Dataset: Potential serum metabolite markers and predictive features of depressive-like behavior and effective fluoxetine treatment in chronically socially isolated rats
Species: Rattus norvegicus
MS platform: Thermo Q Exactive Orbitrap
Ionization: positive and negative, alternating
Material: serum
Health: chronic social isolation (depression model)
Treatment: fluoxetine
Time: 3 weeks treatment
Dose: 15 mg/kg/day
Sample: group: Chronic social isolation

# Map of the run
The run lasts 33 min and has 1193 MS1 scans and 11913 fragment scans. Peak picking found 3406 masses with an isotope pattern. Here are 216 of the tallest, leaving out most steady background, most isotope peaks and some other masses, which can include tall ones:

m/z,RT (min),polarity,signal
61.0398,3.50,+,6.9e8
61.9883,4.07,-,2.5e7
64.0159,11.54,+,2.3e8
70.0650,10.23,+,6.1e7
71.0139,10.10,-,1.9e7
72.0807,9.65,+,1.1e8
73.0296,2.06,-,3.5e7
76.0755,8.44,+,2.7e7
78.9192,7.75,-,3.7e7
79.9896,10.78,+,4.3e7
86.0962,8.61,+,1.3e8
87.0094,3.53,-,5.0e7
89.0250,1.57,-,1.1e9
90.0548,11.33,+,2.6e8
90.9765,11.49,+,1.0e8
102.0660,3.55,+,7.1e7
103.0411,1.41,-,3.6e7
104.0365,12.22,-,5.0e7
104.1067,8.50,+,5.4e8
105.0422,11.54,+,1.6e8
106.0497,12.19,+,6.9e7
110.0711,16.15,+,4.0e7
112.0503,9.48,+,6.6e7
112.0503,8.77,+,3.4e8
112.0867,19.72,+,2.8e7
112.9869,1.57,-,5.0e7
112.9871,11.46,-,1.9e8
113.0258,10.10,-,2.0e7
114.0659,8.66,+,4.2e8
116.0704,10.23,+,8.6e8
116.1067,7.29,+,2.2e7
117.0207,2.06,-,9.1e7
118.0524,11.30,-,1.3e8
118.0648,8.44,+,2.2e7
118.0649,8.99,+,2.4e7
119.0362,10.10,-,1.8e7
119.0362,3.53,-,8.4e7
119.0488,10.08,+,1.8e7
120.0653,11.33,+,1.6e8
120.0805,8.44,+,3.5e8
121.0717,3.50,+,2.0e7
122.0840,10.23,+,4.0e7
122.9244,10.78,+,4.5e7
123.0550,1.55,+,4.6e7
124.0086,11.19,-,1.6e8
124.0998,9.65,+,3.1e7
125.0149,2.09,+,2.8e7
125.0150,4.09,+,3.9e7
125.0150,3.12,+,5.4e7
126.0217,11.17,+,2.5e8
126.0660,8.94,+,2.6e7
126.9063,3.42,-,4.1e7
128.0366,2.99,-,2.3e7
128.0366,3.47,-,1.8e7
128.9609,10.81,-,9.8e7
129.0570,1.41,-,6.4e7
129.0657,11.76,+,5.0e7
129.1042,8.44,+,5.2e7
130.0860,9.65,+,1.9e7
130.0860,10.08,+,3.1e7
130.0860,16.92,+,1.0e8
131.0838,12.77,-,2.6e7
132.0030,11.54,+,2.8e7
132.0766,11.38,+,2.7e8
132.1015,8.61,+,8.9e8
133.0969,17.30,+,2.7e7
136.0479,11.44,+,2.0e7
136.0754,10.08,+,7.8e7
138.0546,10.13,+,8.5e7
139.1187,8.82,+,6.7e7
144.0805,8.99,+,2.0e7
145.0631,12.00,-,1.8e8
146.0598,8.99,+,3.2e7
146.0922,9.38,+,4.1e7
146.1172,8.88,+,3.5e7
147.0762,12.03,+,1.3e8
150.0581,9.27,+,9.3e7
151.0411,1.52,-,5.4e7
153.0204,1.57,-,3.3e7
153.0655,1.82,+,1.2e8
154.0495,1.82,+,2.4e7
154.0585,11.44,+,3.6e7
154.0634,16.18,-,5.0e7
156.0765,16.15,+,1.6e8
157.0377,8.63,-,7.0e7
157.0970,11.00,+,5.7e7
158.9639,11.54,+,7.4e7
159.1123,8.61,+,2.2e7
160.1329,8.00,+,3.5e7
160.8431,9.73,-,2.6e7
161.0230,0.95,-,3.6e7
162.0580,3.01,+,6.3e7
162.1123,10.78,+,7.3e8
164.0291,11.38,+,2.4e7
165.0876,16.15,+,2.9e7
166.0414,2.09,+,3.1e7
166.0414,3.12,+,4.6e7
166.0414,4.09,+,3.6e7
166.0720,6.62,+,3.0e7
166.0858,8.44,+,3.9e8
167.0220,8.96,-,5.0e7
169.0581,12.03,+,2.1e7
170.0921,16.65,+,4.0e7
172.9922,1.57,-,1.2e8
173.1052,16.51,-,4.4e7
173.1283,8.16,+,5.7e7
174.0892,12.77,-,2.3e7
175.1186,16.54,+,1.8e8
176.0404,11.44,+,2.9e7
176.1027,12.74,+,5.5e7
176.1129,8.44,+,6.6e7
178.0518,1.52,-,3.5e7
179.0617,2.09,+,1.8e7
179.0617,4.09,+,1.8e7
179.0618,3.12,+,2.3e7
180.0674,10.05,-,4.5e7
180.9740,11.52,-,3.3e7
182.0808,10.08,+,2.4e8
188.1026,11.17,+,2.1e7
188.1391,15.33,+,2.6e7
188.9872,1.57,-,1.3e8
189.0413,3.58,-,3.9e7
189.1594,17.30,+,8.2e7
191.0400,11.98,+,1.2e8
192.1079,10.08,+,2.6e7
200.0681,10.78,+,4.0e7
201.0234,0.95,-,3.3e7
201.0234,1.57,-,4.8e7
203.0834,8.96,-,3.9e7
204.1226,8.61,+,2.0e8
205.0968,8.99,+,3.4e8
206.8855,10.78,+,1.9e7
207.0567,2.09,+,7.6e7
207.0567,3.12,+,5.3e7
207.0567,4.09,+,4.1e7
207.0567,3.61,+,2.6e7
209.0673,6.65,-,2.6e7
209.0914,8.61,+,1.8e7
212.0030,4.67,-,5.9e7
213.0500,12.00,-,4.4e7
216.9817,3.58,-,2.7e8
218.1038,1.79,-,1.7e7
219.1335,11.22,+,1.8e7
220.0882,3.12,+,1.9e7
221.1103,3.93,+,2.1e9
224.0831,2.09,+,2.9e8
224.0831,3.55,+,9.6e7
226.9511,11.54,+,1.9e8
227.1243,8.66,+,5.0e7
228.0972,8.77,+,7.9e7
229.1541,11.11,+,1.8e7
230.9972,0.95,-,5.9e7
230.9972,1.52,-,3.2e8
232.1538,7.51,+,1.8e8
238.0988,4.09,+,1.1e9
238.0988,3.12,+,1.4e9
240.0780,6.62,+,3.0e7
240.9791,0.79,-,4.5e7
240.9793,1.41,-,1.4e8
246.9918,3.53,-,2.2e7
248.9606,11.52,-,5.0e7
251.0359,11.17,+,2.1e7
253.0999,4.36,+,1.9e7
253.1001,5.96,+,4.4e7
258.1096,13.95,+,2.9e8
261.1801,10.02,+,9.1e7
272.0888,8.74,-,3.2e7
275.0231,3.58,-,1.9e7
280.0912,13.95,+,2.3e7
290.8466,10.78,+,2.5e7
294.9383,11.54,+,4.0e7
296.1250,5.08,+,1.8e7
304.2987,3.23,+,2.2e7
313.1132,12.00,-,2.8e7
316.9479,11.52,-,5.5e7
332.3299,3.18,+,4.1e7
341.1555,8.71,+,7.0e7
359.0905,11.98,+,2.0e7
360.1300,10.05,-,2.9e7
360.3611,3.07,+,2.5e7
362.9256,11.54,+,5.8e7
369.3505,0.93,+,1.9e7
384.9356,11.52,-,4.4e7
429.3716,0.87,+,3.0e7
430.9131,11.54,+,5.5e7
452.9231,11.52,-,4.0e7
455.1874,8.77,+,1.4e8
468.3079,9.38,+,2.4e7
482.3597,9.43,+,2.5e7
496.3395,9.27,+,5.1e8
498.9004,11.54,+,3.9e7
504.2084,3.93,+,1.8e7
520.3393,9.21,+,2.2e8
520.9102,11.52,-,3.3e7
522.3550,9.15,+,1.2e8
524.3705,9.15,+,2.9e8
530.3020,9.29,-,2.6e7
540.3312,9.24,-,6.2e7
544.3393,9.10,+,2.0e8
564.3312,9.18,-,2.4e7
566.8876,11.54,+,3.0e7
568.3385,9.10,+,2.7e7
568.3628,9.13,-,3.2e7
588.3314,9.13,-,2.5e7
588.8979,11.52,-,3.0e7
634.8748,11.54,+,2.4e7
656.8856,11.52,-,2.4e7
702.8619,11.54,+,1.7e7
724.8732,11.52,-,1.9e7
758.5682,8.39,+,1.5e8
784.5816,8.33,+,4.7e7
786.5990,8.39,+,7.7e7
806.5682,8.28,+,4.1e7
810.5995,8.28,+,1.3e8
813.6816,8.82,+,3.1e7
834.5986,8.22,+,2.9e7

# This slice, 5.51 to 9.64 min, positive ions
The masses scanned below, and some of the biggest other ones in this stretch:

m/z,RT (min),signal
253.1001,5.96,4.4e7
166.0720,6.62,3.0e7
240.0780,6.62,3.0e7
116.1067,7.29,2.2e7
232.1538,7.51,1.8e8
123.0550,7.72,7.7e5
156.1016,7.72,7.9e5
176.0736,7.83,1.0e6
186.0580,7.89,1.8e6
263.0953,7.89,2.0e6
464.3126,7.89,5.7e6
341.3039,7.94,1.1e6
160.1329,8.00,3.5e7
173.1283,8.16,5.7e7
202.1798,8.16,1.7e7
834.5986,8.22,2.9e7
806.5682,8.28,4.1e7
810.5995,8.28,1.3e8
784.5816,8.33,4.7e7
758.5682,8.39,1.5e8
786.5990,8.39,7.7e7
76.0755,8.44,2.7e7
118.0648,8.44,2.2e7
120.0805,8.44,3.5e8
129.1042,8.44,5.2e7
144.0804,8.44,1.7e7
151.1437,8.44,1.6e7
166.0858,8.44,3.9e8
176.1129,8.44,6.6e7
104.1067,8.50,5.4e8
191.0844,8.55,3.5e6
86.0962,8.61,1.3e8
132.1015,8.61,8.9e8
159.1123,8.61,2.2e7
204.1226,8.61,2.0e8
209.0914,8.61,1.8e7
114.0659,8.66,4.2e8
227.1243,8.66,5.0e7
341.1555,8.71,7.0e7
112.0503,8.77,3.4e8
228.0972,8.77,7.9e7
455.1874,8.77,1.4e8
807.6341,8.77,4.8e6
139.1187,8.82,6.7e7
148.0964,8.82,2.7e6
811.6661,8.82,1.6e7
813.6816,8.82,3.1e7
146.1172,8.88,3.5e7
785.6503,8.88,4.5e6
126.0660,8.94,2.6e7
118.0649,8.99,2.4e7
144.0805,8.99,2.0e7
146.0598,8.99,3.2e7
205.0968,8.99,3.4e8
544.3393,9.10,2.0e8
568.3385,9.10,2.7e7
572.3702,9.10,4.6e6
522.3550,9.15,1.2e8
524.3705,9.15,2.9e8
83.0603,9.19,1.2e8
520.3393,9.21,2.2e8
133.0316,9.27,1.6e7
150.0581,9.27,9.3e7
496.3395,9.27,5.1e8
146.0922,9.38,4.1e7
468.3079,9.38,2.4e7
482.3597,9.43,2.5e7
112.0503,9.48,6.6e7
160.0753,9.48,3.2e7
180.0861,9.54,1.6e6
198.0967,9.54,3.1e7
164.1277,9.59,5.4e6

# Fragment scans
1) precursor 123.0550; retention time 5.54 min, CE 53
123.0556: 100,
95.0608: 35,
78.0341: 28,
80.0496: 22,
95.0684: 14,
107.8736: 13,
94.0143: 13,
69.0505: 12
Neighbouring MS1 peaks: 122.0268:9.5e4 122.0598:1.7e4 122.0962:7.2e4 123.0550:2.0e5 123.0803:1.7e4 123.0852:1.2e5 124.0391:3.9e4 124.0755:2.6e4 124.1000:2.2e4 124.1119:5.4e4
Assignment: Ion C6H7N2O+, likely [M+H]+ of C6H6N2O; structure open.
Annotated peaks: 78.0341 C5H4N+ (CH3NO lost); 80.0496 C5H6N+ (HNCO lost); 95.0608 C5H7N2+ (CO lost); 123.0556 C6H7N2O+ (precursor)
Chance of each structure for C6H6N2O [M+H]+: Nicotinamide, NC(=O)c1cccnc1, p=0.19; Isonicotinamide, NC(=O)c1ccncc1, p=0.13; none of these, p=0.68

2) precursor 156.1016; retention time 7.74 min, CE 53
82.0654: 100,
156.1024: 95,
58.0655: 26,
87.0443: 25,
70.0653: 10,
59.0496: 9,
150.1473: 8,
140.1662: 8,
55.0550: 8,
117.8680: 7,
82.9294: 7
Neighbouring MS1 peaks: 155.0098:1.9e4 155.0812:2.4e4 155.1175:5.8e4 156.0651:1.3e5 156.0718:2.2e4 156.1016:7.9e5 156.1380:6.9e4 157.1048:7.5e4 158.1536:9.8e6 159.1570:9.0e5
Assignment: The ion is C8H14NO2+.
Annotated peaks: 55.0550 C4H7+ (C4H7NO2 lost); 58.0655 C3H8N+ (C5H6O2 lost); 59.0496 C3H7O+ (C5H7NO lost); 70.0653 C4H8N+ (C4H6O2 lost); 82.0654 C5H8N+ (C3H6O2 lost); 87.0443 C4H7O2+ (C4H7N lost); 156.1024 C8H14NO2+ (precursor)

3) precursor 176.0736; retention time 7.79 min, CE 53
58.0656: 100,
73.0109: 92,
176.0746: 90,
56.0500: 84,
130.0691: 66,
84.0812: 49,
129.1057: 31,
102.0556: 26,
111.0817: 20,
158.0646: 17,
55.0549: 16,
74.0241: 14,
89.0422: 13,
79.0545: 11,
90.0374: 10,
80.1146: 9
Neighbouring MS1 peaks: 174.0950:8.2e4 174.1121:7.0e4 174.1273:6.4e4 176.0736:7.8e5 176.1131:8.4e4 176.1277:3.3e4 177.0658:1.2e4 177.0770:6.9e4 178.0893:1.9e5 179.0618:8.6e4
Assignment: Ion C7H14NO2S+, likely [M+H]+ of C7H13NO2S; structure open.
Annotated peaks: 55.0549 C4H7+ (C3H7NO2S lost); 56.0500 C3H6N+ (C4H8O2S lost); 58.0656 C3H8N+ (C4H6O2S lost); 73.0109 C3H5S+ (C4H9NO2 lost); 74.0241 C2H4NO2+ (C5H10S lost); 79.0545 C6H7+; 84.0812 C5H10N+ (C2H4O2S lost); 89.0422 C4H9S+ (C3H5NO2 lost); 90.0374 C3H8NS+ (C4H6O2 lost); 102.0556 C4H8NO2+ (C3H6S lost); 111.0817 C7H11O+ (H3NOS lost); 130.0691 C6H12NS+ (CH2O2 lost); 158.0646 C7H12NOS+ (H2O lost); 176.0746 C7H14NO2S+ (precursor)
Chance of each structure for C7H13NO2S [M+H]+: 2,2-dimethyl-1,3-thiazinane-4-carboxylic acid, CC1(C)NC(C(=O)O)CCS1, p=0.40; 2-ethyl-1,3-thiazinane-4-carboxylic acid, CCC1NC(C(=O)O)CCS1, p=0.20; none of these, p=0.40

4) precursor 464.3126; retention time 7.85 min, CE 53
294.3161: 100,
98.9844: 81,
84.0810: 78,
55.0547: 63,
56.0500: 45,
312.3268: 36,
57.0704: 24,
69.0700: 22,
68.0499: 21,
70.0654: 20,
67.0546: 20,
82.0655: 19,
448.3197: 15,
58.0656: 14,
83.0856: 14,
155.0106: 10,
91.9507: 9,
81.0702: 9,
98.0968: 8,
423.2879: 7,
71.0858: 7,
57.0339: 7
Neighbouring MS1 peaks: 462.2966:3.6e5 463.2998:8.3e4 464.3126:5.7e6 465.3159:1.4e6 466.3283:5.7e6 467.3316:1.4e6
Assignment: The ion is C23H47NO6P+. This ion alone may not settle the call.
Annotated peaks: 55.0547 C4H7+; 56.0500 C3H6N+; 57.0339 C3H5O+; 57.0704 C4H9+; 58.0656 C3H8N+; 67.0546 C5H7+; 68.0499 C4H6N+; 69.0700 C5H9+; 70.0654 C4H8N+; 71.0858 C5H11+; 81.0702 C6H9+; 82.0655 C5H8N+; 83.0856 C6H11+; 84.0810 C5H10N+; 98.0968 C6H12N+; 98.9844 H4O4P+; 155.0106 C3H8O5P+; 294.3161 C20H40N+ (C3H7O6P lost); 312.3268 C20H42NO+ (C3H5O5P lost); 423.2879 C21H44O6P+ (C2H3N lost)

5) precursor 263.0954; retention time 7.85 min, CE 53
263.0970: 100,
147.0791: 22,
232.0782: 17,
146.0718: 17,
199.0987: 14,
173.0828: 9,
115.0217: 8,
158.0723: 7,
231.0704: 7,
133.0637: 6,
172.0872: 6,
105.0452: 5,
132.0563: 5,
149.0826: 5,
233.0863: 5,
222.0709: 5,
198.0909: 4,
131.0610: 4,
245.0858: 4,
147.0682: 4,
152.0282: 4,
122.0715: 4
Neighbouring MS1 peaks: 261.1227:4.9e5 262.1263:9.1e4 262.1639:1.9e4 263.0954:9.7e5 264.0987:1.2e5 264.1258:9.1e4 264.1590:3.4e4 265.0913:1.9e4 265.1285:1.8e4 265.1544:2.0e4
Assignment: Level 3: C12H14N4OS | [M+H]+ | Thiochrome or isomer | CC1=C(CCO)SC2=Nc3nc(C)ncc3CN21.
Annotated peaks: 105.0452 C6H5N2+ (C6H10N2OS lost); 115.0217 C5H7OS+ (C7H8N4 lost); 122.0715 C6H8N3+ (C6H7NOS lost); 131.0610 C8H7N2+ (C4H8N2OS lost); 132.0563 C7H6N3+ (C5H9NOS lost); 133.0637 C7H7N3+•; 146.0718 C8H8N3+ (C4H7NOS lost); 147.0791 C8H9N3+•; 152.0282 C6H6N3S+ (C6H9NO lost); 158.0723 C9H8N3+ (C3H7NOS lost); 172.0872 C10H10N3+ (C2H5NOS lost); 173.0828 C9H9N4+ (C3H6OS lost); 198.0909 C11H10N4+•; 199.0987 C11H11N4+ (CH4OS lost); 222.0709 C10H12N3OS+ (C2H3N lost); 231.0704 C11H11N4S+ (CH4O lost); 232.0782 C11H12N4S+•; 233.0863 C11H13N4S+ (CH2O lost); 245.0858 C12H13N4S+ (H2O lost); 263.0970 C12H15N4OS+ (precursor)

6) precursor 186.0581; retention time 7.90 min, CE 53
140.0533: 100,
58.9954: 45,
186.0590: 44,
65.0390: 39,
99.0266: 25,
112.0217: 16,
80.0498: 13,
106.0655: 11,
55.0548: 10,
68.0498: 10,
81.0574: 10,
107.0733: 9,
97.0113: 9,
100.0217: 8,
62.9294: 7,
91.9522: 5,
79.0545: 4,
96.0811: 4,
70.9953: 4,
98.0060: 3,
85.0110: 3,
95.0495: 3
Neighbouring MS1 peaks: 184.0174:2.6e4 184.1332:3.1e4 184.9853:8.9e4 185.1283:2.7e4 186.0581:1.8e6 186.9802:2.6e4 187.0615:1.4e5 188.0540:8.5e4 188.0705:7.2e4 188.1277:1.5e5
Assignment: Ion C8H12NO2S+, likely [M+H]+ of C8H11NO2S; structure open.
Annotated peaks: 55.0548 C4H7+ (C4H5NO2S lost); 58.9954 C2H3S+ (C6H9NO2 lost); 65.0390 C5H5+ (C3H7NO2S lost); 68.0498 C4H6N+ (C4H6O2S lost); 79.0545 C6H7+ (C2H5NO2S lost); 80.0498 C5H6N+ (C3H6O2S lost); 97.0113 C5H5S+ (C3H7NO2 lost); 99.0266 C5H7S+ (C3H5NO2 lost); 100.0217 C4H6NS+ (C4H6O2 lost); 106.0655 C7H8N+ (CH4O2S lost); 112.0217 C5H6NS+ (C3H6O2 lost); 140.0533 C7H10NS+ (CH2O2 lost); 186.0590 C8H12NO2S+ (precursor)

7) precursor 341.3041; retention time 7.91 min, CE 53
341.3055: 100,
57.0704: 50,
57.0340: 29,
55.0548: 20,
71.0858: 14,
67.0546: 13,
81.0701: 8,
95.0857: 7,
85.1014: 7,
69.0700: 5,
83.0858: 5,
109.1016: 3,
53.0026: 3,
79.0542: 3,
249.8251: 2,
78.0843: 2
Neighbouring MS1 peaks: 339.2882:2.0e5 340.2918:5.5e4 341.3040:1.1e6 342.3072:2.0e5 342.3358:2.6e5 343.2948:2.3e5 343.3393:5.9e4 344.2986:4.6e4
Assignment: The ion is C21H41O3+.
Annotated peaks: 53.0026 C3HO+; 55.0548 C4H7+; 57.0340 C3H5O+; 57.0704 C4H9+; 67.0546 C5H7+; 69.0700 C5H9+; 71.0858 C5H11+; 79.0542 C6H7+; 81.0701 C6H9+; 83.0858 C6H11+; 85.1014 C6H13+; 95.0857 C7H11+; 109.1016 C8H13+; 341.3055 C21H41O3+ (precursor)

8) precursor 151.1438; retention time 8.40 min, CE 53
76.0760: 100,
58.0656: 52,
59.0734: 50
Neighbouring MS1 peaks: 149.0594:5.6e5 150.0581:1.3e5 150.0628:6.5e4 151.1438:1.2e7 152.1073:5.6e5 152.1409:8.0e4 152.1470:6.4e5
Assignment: The ion is C6H19N2O2+. Likely class: Organonitrogen compounds.
Annotated peaks: 58.0656 C3H8N+; 76.0760 C3H10NO+ (C3H9NO lost)

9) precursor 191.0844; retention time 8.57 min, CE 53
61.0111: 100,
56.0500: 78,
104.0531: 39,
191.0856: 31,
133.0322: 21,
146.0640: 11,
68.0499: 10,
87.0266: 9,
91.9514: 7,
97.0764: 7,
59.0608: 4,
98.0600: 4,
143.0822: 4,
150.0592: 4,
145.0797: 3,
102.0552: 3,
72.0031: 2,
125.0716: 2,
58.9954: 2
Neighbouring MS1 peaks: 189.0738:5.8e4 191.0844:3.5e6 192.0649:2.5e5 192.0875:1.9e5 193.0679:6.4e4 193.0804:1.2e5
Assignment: Ion C7H15N2O2S+, likely [M+H]+ of C7H14N2O2S; structure open.
Annotated peaks: 56.0500 C3H6N+ (C4H9NO2S lost); 59.0608 C2H7N2+ (C5H8O2S lost); 61.0111 C2H5S+ (C5H10N2O2 lost); 68.0499 C4H6N+ (C3H9NO2S lost); 87.0266 C4H7S+ (C3H8N2O2 lost); 97.0764 C5H9N2+ (C2H6O2S lost); 98.0600 C5H8NO+ (C2H7NOS lost); 104.0531 C4H10NS+ (C3H5NO2 lost); 133.0322 C5H9O2S+ (C2H6N2 lost); 143.0822 C6H11N2O2+ (CH4S lost); 146.0640 C6H12NOS+ (CH3NO lost); 191.0856 C7H15N2O2S+ (precursor)
Chance of each structure for C7H14N2O2S [M+H]+: 2-(1-aminoethylideneamino)-4-methylsulfanylbutanoic acid, CSCCC(N=C(C)N)C(=O)O, p=0.38; none of these, p=0.62

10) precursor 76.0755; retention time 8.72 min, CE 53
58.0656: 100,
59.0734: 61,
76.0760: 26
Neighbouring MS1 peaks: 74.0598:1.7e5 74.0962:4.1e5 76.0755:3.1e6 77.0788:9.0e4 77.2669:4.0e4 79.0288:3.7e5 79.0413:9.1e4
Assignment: This mass peaks at the same time as that of scan 8, which has this ion among its fragments, so it may be a piece formed before the scan. Without that clue: [M+H]+ of C3H9NO, probably Trimethylamine N-oxide, C[N+](C)(C)[O-]. Likely class: Organonitrogen compounds.
Annotated peaks: 58.0656 C3H8N+ (H2O lost); 76.0760 C3H10NO+ (precursor)
Chance of each structure for C3H9NO [M+H]+: Trimethylamine N-oxide, C[N+](C)(C)[O-], p=0.90; none of these, p=0.10

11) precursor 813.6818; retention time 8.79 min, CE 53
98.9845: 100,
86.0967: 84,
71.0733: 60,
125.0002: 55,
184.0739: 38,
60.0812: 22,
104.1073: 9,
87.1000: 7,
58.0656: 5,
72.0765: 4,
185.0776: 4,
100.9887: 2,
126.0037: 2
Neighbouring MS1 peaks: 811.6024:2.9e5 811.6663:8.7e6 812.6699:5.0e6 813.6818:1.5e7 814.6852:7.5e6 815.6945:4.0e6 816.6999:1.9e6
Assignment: Lipid SM 42:2;O2 (C47H93N2O6P, [M+H]+); chains and positions are not fixed. A better scan would help confirm this.
Annotated peaks: 58.0656 C3H8N+; 60.0812 C3H10N+; 86.0967 C5H12N+; 98.9845 H4O4P+; 104.1073 C5H14NO+; 125.0002 C2H6O4P+; 184.0739 C5H15NO4P+

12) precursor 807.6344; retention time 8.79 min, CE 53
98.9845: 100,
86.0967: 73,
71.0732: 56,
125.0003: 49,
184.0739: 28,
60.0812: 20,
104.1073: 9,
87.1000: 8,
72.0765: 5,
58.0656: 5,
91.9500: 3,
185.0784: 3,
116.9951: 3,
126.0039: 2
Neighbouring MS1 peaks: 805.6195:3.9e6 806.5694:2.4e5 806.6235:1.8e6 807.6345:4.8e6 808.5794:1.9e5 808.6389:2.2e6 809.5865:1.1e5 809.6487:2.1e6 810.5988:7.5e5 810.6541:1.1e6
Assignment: Tentative composition C45H89N2NaO6P+. This ion alone may not settle the call.
Annotated peaks: 58.0656 C3H8N+; 60.0812 C3H10N+; 86.0967 C5H12N+; 104.1073 C5H14NO+

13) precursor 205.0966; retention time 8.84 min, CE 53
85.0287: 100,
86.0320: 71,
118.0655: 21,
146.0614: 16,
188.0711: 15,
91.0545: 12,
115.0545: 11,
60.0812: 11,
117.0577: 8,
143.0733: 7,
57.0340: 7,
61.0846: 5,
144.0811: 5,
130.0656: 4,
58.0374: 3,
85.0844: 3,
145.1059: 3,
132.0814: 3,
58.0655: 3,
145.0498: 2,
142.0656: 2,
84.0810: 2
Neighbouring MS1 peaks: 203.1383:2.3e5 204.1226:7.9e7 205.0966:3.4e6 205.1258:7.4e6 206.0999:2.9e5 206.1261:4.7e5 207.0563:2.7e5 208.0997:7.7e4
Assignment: [M+H]+ of C11H12N2O2, probably Tryptophan, NC(Cc1c[nH]c2ccccc12)C(=O)O. The spectrum may be mixed.
Annotated peaks: 57.0340 C3H5O+ (C8H8N2O lost); 85.0287 C4H5O2+ (C7H8N2 lost); 91.0545 C7H7+ (C4H6N2O2 lost); 115.0545 C9H7+ (C2H6N2O2 lost); 118.0655 C8H8N+ (piece *c1c[nH]c2ccccc12); 130.0656 C9H8N+ indolylmethyl (quinolinium); 144.0811 C10H10N+ (CH3NO2 lost); 146.0614 C9H8NO+ (C2H5NO lost); 188.0711 C11H10NO2+ (NH3 lost)
Chance of each structure for C11H12N2O2 [M+H]+: Tryptophan, NC(Cc1c[nH]c2ccccc12)C(=O)O, p=0.84; none of these, p=0.16

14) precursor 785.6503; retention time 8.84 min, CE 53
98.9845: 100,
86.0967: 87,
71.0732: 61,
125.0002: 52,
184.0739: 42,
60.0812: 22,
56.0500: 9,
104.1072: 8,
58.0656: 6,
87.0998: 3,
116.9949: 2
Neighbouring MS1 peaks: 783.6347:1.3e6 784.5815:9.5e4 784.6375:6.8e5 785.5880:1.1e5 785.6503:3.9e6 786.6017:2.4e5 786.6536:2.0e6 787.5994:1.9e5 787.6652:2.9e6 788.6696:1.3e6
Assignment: Probably SM 40:2;O2, C45H90N2O6P, as [M]+.
Annotated peaks: 56.0500 C3H6N+; 58.0656 C3H8N+; 60.0812 C3H10N+; 86.0967 C5H12N+; 98.9845 H4O4P+; 104.1072 C5H14NO+; 125.0002 C2H6O4P+; 184.0739 C5H15NO4P+

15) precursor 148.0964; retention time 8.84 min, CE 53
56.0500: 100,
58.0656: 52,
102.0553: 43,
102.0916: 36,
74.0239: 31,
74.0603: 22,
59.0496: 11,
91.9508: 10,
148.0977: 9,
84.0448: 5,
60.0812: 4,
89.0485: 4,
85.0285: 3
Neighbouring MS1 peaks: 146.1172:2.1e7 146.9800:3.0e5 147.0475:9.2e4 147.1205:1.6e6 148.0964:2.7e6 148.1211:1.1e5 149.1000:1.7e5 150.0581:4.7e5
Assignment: The ion is C6H14NO3+.
Annotated peaks: 56.0500 C3H6N+ (C3H8O3 lost); 58.0656 C3H8N+ (C3H6O3 lost); 59.0496 C3H7O+ (C3H7NO2 lost); 60.0812 C3H10N+ (C3H4O3 lost); 74.0239 C2H4NO2+ (C4H10O lost); 74.0603 C3H8NO+ (C3H6O2 lost); 84.0448 C4H6NO+; 102.0553 C4H8NO2+ (C2H6O lost); 102.0916 C5H12NO+ (CH2O2 lost); 148.0977 C6H14NO3+ (precursor)

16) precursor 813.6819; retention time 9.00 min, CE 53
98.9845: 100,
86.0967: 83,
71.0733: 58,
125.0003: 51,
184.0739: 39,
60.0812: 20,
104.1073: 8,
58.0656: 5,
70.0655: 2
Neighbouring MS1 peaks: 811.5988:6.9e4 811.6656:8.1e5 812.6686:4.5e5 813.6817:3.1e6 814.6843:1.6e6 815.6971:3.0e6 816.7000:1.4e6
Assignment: Lipid SM 42:2;O2 (C47H93N2O6P, [M+H]+); chains and positions are not fixed. A better scan would help confirm this.
Annotated peaks: 58.0656 C3H8N+; 60.0812 C3H10N+; 86.0967 C5H12N+; 98.9845 H4O4P+; 104.1073 C5H14NO+; 125.0003 C2H6O4P+; 184.0739 C5H15NO4P+

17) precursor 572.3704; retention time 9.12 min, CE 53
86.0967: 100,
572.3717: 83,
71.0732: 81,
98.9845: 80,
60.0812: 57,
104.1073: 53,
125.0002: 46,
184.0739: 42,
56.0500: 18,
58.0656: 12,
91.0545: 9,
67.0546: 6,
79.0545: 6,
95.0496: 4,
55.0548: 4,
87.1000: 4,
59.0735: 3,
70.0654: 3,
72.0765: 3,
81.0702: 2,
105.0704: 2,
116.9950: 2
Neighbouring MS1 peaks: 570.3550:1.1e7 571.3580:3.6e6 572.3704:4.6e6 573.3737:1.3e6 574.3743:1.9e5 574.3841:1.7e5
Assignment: The ion is C30H55NO7P+. Likely class: Glycerophospholipids.
Annotated peaks: 56.0500 C3H6N+; 58.0656 C3H8N+; 60.0812 C3H10N+; 67.0546 C5H7+; 79.0545 C6H7+; 86.0967 C5H12N+; 91.0545 C7H7+; 95.0496 C6H7O+; 98.9845 H4O4P+; 104.1073 C5H14NO+; 125.0002 C2H6O4P+; 184.0739 C5H15NO4P+; 572.3717 C30H55NO7P+ (precursor)

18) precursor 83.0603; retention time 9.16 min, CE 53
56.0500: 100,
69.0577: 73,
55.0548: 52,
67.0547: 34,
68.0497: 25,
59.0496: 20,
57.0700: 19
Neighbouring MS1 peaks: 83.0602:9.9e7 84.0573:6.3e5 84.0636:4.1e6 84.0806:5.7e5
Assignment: Ion C4H7N2+, likely [M+H]+ of C4H6N2; structure open.

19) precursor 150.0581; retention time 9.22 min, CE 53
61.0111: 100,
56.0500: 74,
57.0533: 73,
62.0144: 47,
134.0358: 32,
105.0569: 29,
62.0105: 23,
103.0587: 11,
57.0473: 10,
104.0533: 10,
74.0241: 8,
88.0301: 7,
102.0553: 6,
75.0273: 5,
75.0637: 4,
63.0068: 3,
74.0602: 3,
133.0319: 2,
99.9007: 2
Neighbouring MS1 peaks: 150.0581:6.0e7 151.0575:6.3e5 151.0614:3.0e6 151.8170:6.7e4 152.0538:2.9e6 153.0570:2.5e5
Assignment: [M+H]+ of C5H11NO2S, probably Methionine, CSCCC(N)C(=O)O. Likely class: Carboxylic acids and derivatives.
Annotated peaks: 56.0500 C3H6N+ (C2H6O2S lost); 61.0111 C2H5S+ (C3H7NO2 lost); 74.0241 C2H4NO2+ (C3H8S lost); 75.0273 C3H7S+ (C2H5NO2 lost); 102.0553 C4H8NO2+ (CH4S lost); 104.0533 C4H10NS+ (CH2O2 lost)
Chance of each structure for C5H11NO2S [M+H]+: Methionine, CSCCC(N)C(=O)O, p=0.85; none of these, p=0.15

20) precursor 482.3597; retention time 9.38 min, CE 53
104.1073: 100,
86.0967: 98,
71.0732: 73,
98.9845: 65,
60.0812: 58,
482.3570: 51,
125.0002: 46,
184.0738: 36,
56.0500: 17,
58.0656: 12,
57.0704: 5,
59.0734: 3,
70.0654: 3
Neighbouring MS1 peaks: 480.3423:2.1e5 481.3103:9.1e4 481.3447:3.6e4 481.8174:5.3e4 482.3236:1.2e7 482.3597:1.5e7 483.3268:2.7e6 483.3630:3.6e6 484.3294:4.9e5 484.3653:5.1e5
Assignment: Lipid LPC O-16:0 (C24H52NO6P, [M+H]+), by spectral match.
Annotated peaks: 56.0500 C3H6N+; 57.0704 C4H9+; 58.0656 C3H8N+; 60.0812 C3H10N+; 86.0967 C5H12N+; 98.9845 H4O4P+; 104.1073 C5H14NO+; 125.0002 C2H6O4P+; 184.0738 C5H15NO4P+; 482.3570 C24H53NO6P+ (precursor)

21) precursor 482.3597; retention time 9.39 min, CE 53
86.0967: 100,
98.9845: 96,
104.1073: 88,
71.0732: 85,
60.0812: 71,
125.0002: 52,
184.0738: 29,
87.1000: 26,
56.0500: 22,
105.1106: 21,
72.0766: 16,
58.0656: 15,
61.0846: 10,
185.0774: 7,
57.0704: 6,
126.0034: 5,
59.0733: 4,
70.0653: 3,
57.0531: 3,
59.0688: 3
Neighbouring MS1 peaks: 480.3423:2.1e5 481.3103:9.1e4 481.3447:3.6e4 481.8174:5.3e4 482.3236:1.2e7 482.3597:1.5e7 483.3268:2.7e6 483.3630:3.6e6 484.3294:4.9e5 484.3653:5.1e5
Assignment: Ion C24H53NO6P+, likely [M+H]+ of C24H52NO6P; structure open. Likely class: Glycerophospholipids.
Annotated peaks: 56.0500 C3H6N+; 57.0704 C4H9+; 58.0656 C3H8N+; 60.0812 C3H10N+; 86.0967 C5H12N+; 98.9845 H4O4P+; 104.1073 C5H14NO+; 125.0002 C2H6O4P+; 184.0738 C5H15NO4P+

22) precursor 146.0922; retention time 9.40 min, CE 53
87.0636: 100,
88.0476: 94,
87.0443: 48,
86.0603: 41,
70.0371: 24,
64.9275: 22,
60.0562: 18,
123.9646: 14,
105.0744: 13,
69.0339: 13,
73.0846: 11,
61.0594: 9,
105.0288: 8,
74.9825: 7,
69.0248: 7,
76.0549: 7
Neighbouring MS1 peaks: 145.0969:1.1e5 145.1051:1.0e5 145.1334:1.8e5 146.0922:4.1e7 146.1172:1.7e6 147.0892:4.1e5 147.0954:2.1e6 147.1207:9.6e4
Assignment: Ion C5H12N3O2+, likely [M+H]+ of C5H11N3O2; structure open. Much of the strong signal is not assigned to this ion.

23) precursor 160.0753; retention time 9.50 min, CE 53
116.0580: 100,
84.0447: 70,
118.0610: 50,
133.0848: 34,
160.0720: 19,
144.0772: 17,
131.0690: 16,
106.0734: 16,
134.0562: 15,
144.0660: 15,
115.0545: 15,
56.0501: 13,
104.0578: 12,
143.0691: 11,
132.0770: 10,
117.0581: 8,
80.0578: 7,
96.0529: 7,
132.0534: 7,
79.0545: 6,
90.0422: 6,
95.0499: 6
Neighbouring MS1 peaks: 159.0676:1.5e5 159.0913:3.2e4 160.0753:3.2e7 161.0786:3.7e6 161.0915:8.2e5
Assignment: Tentative composition C10H10NO+. A better scan would help confirm this. Much of the strong signal is not assigned to this ion.

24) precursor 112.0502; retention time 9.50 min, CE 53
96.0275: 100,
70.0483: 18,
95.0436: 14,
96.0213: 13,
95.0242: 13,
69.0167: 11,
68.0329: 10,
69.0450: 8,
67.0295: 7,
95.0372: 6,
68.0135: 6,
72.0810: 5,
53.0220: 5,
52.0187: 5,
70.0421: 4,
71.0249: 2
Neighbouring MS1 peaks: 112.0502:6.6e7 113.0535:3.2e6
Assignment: Ion C4H6N3O+, likely [M+H]+ of C4H5N3O; structure open. Much of the strong signal is not assigned to this ion.

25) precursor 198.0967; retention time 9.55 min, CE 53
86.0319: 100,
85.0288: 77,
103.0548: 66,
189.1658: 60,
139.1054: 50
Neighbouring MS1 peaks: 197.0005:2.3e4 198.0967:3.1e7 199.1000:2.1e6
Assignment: Tentative composition C6H16NO6+. Much of the strong signal is not assigned to this ion.

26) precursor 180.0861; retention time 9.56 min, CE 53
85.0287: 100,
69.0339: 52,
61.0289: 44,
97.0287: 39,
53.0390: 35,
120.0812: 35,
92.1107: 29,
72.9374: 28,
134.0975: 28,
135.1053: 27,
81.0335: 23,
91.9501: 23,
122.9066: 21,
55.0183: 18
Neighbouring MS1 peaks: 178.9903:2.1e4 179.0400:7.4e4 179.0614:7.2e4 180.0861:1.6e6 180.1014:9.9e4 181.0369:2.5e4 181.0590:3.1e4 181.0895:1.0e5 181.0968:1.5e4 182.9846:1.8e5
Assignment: The ion is C6H14NO5+.
Annotated peaks: 53.0390 C4H5+; 55.0183 C3H3O+; 61.0289 C2H5O2+ (C4H9NO3 lost); 69.0339 C4H5O+; 81.0335 C5H5O+; 85.0287 C4H5O2+; 97.0287 C5H5O2+

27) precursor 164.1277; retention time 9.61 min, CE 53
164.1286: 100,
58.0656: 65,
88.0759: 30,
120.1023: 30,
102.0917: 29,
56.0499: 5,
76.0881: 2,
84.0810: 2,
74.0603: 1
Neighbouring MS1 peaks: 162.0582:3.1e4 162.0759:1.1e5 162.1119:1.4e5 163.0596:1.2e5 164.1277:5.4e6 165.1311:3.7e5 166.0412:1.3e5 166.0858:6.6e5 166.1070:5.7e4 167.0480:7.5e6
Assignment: The ion is C7H18NO3+.
Annotated peaks: 56.0499 C3H6N+; 58.0656 C3H8N+ (C4H10O3 lost); 88.0759 C4H10NO+ (C3H8O2 lost); 102.0917 C5H12NO+ (C2H6O2 lost); 120.1023 C5H14NO2+ (C2H4O lost); 164.1286 C7H18NO3+ (precursor)

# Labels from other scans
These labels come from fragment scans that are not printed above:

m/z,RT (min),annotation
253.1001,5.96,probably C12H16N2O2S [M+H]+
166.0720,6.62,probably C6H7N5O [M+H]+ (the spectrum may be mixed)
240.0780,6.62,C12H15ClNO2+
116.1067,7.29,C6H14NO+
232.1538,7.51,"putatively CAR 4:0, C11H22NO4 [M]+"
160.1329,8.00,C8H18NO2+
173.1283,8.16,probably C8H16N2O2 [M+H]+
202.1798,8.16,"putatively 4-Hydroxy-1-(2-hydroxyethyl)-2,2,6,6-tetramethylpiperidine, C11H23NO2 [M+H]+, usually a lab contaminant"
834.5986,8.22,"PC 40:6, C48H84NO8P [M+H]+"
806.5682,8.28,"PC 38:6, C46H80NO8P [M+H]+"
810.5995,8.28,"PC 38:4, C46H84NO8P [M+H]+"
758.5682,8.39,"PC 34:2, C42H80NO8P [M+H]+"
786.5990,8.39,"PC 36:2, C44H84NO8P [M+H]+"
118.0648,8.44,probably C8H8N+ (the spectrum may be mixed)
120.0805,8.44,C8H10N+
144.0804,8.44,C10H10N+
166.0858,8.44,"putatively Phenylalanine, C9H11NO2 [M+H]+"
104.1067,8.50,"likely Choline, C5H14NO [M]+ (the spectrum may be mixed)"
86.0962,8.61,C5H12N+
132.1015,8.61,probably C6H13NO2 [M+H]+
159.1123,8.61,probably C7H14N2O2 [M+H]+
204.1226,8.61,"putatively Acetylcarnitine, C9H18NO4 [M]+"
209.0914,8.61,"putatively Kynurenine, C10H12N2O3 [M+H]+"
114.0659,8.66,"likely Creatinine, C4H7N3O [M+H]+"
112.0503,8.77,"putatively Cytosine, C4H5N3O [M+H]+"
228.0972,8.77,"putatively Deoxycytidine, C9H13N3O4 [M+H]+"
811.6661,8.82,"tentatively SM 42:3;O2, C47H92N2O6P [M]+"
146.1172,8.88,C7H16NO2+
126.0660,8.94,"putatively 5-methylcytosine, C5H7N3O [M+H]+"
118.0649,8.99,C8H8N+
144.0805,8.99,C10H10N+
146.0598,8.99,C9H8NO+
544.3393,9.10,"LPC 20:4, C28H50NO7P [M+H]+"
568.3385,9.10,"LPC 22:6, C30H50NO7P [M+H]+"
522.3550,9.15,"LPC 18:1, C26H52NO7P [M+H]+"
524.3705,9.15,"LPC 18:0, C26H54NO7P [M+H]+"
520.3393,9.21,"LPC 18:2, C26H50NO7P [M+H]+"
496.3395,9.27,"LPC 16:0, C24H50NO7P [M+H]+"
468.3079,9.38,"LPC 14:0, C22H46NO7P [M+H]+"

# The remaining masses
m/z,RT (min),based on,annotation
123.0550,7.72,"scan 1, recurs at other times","probably C6H6N2O [M+H]+ (perhaps background, or a peak's tail)"
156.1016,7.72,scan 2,C8H14NO2+
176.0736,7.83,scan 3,probably C7H13NO2S [M+H]+
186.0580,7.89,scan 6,probably C8H11NO2S [M+H]+
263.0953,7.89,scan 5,"tentatively Thiochrome or an isomer, C12H14N4OS [M+H]+"
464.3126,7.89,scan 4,probably C23H47NO6P+
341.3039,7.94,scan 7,C21H41O3+
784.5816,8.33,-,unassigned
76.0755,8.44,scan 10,"likely Trimethylamine N-oxide, C3H9NO [M+H]+"
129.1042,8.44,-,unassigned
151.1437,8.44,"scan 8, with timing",probably [2M+H]+ of the molecule that gives 76.0755 (likely Trimethylamine N-oxide)
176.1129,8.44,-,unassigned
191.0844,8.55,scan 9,probably C7H14N2O2S [M+H]+
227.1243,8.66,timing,probably [2M+H]+ of the molecule that gives 114.0659 (likely Creatinine)
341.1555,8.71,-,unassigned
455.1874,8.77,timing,probably [2M+H]+ of the molecule that gives 228.0972 (putatively Deoxycytidine)
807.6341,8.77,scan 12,tentatively C45H89N2NaO6P+
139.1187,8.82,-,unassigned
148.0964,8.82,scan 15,C6H14NO3+
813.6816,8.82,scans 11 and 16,"likely SM 42:2;O2, C47H93N2O6P [M+H]+"
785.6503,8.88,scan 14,"likely SM 40:2;O2, C45H90N2O6P [M]+"
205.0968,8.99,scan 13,"likely Tryptophan, C11H12N2O2 [M+H]+ (the spectrum may be mixed)"
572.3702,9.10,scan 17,C30H55NO7P+
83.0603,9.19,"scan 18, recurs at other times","probably C4H6N2 [M+H]+ (perhaps background, or a peak's tail)"
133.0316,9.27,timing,probably [M+H-NH3]+ of the molecule that gives 150.0581 (likely Methionine)
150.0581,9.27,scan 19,"likely Methionine, C5H11NO2S [M+H]+"
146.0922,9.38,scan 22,probably C5H11N3O2 [M+H]+ (the spectrum may be mixed)
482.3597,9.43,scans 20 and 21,"putatively LPC O-16:0, C24H52NO6P [M+H]+"
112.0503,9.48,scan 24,probably C4H5N3O [M+H]+ (the spectrum may be mixed)
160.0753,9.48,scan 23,tentatively C10H10NO+ (the spectrum may be mixed)
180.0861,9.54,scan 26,C6H14NO5+
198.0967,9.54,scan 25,tentatively C6H16NO6+ (the spectrum may be mixed)
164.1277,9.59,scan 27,C7H18NO3+

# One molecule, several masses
- At 8.44 min, 2 masses probably come from one molecule, likely Trimethylamine N-oxide (C3H9NO): 76.0755 [M+H]+ and 151.1437 [2M+H]+.
- At 8.66 min, 2 masses probably come from one molecule, likely Creatinine (C4H7N3O): 114.0659 [M+H]+ and 227.1243 [2M+H]+.
- At 8.77 min, 2 masses probably come from one molecule, putatively Deoxycytidine (C9H13N3O4): 228.0972 [M+H]+ and 455.1874 [2M+H]+.
- At 9.27 min, 2 masses probably come from one molecule, likely Methionine (C5H11NO2S): 150.0581 [M+H]+ and 133.0316 [M+H-NH3]+.